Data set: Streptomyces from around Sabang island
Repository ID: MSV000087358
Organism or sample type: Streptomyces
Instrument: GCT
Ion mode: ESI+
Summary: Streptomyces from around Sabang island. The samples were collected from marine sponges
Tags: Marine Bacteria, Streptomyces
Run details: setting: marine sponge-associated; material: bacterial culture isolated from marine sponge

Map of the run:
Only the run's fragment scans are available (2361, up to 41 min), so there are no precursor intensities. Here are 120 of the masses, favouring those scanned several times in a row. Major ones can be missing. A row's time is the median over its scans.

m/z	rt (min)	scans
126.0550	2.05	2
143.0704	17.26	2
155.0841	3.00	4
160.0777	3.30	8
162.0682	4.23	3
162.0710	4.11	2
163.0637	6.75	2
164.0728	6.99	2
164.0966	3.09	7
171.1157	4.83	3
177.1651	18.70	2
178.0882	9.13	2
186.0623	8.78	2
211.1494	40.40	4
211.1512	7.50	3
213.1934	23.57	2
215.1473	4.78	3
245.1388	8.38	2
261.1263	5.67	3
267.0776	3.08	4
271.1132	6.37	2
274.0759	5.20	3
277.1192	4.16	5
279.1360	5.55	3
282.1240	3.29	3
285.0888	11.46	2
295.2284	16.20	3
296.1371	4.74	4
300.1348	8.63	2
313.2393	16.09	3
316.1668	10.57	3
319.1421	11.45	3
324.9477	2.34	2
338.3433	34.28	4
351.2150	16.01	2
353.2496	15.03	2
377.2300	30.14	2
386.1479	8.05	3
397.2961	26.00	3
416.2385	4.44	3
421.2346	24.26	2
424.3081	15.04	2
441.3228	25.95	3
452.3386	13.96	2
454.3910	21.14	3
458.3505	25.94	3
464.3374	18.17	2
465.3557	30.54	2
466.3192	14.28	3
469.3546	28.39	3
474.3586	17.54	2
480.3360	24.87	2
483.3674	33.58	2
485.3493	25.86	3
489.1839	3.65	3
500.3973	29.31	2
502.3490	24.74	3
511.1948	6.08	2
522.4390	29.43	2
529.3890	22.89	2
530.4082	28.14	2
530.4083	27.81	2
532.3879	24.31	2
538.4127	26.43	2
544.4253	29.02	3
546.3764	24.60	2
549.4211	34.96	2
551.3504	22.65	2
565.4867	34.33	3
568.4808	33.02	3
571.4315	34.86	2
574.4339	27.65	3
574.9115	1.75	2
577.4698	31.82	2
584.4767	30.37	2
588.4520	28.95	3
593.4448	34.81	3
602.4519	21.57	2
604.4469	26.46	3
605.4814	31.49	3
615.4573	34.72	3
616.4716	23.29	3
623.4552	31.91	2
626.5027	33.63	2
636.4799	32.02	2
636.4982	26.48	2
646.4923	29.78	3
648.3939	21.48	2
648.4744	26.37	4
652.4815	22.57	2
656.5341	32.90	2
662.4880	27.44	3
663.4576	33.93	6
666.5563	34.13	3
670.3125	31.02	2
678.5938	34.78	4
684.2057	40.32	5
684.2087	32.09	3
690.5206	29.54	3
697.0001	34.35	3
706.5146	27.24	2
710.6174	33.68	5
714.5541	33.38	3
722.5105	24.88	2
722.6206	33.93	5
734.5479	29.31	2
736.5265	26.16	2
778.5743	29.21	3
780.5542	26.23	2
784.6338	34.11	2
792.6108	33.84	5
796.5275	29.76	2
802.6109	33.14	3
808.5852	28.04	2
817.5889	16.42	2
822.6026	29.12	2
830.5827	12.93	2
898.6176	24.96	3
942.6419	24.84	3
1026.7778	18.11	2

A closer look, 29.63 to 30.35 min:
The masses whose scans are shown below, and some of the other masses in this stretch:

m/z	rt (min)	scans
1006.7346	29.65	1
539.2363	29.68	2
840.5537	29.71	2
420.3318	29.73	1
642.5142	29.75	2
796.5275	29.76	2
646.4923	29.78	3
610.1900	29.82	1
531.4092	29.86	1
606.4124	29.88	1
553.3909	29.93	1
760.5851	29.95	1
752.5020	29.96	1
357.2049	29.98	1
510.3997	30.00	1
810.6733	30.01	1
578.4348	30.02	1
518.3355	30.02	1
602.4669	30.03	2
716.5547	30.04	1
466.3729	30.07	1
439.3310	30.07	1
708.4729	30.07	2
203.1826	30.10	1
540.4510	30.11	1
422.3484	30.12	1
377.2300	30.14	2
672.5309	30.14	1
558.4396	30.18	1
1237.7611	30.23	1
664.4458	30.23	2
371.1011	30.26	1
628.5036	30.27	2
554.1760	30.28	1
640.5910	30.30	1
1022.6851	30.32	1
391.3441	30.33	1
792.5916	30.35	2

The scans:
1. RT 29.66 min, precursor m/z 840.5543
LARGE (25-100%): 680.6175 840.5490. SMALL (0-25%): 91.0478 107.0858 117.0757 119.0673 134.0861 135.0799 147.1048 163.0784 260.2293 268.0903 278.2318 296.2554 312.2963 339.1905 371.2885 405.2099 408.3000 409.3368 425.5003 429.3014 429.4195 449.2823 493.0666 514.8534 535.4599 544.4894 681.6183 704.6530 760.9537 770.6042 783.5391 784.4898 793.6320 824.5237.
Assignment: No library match. Formula: undetermined. Mass differences fit C4H8 to 784.4898. Fragments with one fitting formula: 107.0858 C8H11+.

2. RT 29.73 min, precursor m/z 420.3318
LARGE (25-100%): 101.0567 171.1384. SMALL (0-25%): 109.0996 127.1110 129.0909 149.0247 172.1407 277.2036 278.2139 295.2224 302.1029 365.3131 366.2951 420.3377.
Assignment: Tentative composition C22H46NO6+.

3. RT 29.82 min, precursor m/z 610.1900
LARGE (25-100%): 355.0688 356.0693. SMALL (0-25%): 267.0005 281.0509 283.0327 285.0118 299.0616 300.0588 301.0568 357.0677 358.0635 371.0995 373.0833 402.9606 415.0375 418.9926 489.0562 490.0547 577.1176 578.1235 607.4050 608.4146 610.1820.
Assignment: Likely siloxane background ion.

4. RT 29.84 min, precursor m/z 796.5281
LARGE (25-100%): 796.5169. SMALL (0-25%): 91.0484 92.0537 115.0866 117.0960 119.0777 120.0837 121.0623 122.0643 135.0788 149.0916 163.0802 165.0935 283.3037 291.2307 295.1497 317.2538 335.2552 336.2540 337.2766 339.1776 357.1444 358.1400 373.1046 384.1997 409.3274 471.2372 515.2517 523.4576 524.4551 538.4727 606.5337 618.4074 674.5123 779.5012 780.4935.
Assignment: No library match. Formula: undetermined. Mass differences fit NH3 to 779.5012. Fragments with one fitting formula: 149.0916 C5H13N2O3+, 115.0866 C5H11N2O+.

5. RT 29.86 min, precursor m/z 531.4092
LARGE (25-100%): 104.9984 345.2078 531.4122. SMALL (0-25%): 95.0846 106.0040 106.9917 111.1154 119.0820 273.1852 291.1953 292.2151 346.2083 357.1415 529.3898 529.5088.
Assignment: Assigned ions: 345.2078 C18H33O4S+, 291.1953 C18H27O3+, 273.1852 C18H25O2+. Likely CCCCCCCCCCCCOC(=O)CCSCCC(=O)OCCCCCCC(O)CCCCC or a close isomer (C30H58O5S, [M+H]+). Likely class: Carboxylic acids and derivatives.
Candidates for C30H58O5S [M+H]+, with the chance of each:
0.21 CCCCCCCCCCCCOC(=O)CCSCCC(=O)OCCCCCCC(O)CCCCC
0.14 Didodecyl 3,3'-sulphinylbispropionate, CCCCCCCCCCCCOC(=O)CC[S+]([O-])CCC(=O)OCCCCCCCCCCCC
0.65 none of these

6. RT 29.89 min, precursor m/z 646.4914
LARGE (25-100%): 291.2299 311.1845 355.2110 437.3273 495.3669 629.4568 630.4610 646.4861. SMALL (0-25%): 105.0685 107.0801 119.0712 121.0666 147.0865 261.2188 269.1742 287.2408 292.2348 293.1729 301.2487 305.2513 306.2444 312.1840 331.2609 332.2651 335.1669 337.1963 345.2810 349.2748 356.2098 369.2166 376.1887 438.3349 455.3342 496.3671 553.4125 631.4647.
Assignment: Peaks explained: 355.2110 C19H31O6+, 349.2748 C22H37O3+, 311.1845 C17H27O5+. Tentative composition C35H68NO9+.

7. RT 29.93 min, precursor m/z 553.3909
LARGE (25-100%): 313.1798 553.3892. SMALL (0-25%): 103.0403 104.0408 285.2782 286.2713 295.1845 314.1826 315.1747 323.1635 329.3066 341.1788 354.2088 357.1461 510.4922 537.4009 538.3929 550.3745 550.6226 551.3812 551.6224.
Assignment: Elutes with scan 5, and together they fit one molecule, C30H58O5S, as [M+H]+ there and [M+Na]+ here. [M+Na]+ of C30H58O5S; a weak lead is CCCCCCCCCCCCOC(=O)CCSCCC(=O)OCCCCCCC(O)CCCCC or something close to it. Another ion of the same compound would help confirm this.

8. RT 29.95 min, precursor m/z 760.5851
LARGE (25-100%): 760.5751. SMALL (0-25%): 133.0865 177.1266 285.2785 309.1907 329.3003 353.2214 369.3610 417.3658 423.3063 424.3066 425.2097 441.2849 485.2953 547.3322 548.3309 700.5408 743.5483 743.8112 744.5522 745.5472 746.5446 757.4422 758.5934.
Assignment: Tentative composition C38H82NO13+.

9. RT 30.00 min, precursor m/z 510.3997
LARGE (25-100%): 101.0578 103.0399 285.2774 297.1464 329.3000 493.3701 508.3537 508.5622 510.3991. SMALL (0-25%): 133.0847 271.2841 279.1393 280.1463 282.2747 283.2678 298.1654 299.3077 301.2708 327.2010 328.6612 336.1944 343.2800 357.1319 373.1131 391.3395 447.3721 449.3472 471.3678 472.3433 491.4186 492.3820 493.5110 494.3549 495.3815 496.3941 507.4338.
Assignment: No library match. Formula: undetermined. Mass differences fit NH3 to 493.3701. Fragments with one fitting formula: 103.0399 C4H7O3+.

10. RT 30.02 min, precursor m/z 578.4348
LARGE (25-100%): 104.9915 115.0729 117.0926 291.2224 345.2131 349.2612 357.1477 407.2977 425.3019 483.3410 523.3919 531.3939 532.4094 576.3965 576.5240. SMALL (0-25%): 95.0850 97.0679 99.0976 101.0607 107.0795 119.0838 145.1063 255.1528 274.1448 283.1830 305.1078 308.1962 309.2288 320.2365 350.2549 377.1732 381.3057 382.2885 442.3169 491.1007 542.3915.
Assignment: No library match. Formula: undetermined. Fragments with one fitting formula: 101.0607 C5H9O2+.

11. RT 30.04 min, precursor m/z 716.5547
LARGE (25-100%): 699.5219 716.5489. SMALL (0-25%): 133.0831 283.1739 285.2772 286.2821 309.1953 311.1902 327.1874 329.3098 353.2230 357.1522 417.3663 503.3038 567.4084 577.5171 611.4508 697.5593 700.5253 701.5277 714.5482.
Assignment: Ion formula C36H78NO12+; adduct and structure open. Likely class: Organooxygen compounds.

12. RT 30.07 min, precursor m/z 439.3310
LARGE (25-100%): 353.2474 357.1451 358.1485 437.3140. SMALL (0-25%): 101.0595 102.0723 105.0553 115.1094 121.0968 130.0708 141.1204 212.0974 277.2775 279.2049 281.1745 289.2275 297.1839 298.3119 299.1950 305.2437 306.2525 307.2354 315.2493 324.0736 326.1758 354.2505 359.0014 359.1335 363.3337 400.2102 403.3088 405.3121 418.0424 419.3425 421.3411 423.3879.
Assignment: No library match. Formula: undetermined. Fragments with one fitting formula: 121.0968 C4H13N2O2+, 105.0553 C4H9O3+.

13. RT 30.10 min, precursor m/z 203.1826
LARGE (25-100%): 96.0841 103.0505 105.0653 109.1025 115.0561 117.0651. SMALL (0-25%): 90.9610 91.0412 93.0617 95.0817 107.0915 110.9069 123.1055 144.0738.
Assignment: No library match. Formula: undetermined. Fragments with one fitting formula: 109.1025 C8H13+.

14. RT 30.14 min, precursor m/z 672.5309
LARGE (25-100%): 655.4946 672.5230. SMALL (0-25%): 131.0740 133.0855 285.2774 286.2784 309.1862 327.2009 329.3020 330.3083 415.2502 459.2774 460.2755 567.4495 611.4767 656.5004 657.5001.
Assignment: Tentative composition C34H74NO11+. This spectrum alone may not be enough to confirm it.

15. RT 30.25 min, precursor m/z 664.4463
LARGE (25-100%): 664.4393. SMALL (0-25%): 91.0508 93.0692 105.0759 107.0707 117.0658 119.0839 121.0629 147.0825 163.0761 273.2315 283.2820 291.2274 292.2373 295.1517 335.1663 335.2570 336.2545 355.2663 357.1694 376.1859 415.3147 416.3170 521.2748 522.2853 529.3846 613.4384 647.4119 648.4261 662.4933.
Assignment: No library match. Formula: undetermined. Fragments with one fitting formula: 117.0658 C4H9N2O2+, 107.0707 C4H11O3+.

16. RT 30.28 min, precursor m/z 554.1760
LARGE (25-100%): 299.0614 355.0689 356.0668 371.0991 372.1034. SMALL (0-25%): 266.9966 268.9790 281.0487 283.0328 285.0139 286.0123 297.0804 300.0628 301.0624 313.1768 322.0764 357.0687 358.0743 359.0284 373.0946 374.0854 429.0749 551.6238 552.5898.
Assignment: Likely siloxane background ion.

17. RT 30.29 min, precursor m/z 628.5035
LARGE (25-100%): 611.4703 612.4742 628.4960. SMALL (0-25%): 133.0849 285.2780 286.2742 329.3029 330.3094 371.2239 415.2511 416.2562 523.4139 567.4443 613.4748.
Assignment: Assigned product ions: 611.4703 C32H67O10+, 285.2780 C18H37O2+. Tentative composition C32H70NO10+. Likely class: Organooxygen compounds.

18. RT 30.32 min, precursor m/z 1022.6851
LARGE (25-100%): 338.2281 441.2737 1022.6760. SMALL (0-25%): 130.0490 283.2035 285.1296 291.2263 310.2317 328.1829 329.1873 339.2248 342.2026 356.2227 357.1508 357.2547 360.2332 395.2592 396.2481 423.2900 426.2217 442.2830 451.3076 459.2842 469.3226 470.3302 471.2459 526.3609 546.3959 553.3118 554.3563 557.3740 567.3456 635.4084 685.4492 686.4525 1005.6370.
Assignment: Likely Surfactin B, CC(C)CCCCCCCCC1CC(=O)NC(CCC(=O)O)C(=O)NC(CC(C)C)C(=O)NC(CC(C)C)C(=O)NC(C(C)C)C(=O)NC(CC(=O)O)C(=O)NC(CC(C)C)C(=O)NC(CC(C)C)C(=O)O1 or a close isomer (C52H91N7O13, [M+H]+). Likely class: Peptidomimetics.
Candidates for C52H91N7O13 [M+H]+, with the chance of each:
0.43 Surfactin B, CC(C)CCCCCCCCC1CC(=O)NC(CCC(=O)O)C(=O)NC(CC(C)C)C(=O)NC(CC(C)C)C(=O)NC(C(C)C)C(=O)NC(CC(=O)O)C(=O)NC(CC(C)C)C(=O)NC(CC(C)C)C(=O)O1
0.17 Surfactin, CCCCCCCCCCCC1CC(=O)NC(CCC(=O)O)C(=O)NC(CC(C)C)C(=O)NC(CC(C)C)C(=O)NC(C(C)C)C(=O)NC(CC(=O)O)C(=O)NC(CC(C)C)C(=O)NC(CC(C)C)C(=O)O1
0.40 none of these

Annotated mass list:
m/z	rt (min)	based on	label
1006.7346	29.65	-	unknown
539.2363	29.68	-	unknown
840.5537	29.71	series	likely an ethoxylated polymer, one of a series 44.026 Da apart in neutral mass
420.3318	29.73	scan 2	tentatively C22H46NO6+
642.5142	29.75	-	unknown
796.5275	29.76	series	likely an ethoxylated polymer, one of a series 44.026 Da apart in neutral mass
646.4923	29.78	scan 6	tentatively C35H68NO9+, in a PEG-type series, so probably a contaminant
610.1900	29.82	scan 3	probably a siloxane background ion
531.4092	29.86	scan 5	likely CCCCCCCCCCCCOC(=O)CCSCCC(=O)OCCCCCCC(O)CCCCC or an isomer, C30H58O5S [M+H]+, usually a lab contaminant
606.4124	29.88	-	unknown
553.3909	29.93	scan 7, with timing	probably [M+Na]+ of the molecule that gives 531.4092 (likely CCCCCCCCCCCCOC(=O)CCSCCC(=O)OCCCCCCC(O)CCCCC or an isomer), usually a lab contaminant
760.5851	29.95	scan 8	tentatively C38H82NO13+, in a PEG-type series, so probably a contaminant
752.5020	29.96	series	likely an ethoxylated polymer, one of a series 44.026 Da apart in neutral mass
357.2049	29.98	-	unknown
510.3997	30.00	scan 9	unknown
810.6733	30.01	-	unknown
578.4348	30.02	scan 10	unknown
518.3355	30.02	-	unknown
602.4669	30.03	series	likely an ethoxylated polymer, one of a series 44.026 Da apart in neutral mass
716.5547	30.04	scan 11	C36H78NO12+, in a PEG-type series, so probably a contaminant
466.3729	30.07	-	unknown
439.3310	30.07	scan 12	unknown
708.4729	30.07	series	likely an ethoxylated polymer, one of a series 44.026 Da apart in neutral mass
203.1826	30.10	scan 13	unknown
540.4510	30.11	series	likely an ethoxylated polymer, one of a series 44.026 Da apart in neutral mass
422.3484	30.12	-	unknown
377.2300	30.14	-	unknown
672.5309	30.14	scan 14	tentatively C34H74NO11+, in a PEG-type series, so probably a contaminant
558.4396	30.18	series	likely an ethoxylated polymer, one of a series 44.026 Da apart in neutral mass
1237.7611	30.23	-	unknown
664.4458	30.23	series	likely an ethoxylated polymer, one of a series 44.026 Da apart in neutral mass
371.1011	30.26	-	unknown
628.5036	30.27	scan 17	tentatively C32H70NO10+, in a PEG-type series, so probably a contaminant
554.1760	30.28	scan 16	probably a siloxane background ion
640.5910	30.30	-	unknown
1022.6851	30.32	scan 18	likely Surfactin B or an isomer, C52H91N7O13 [M+H]+
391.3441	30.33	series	likely an ethoxylated polymer, one of a series 44.026 Da apart in neutral mass
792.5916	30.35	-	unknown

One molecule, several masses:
- At 29.86 min, 2 masses probably come from one molecule, likely CCCCCCCCCCCCOC(=O)CCSCCC(=O)OCCCCCCC(O)CCCCC or an isomer (C30H58O5S), usually a lab contaminant: 531.4092 [M+H]+ and 553.3909 [M+Na]+.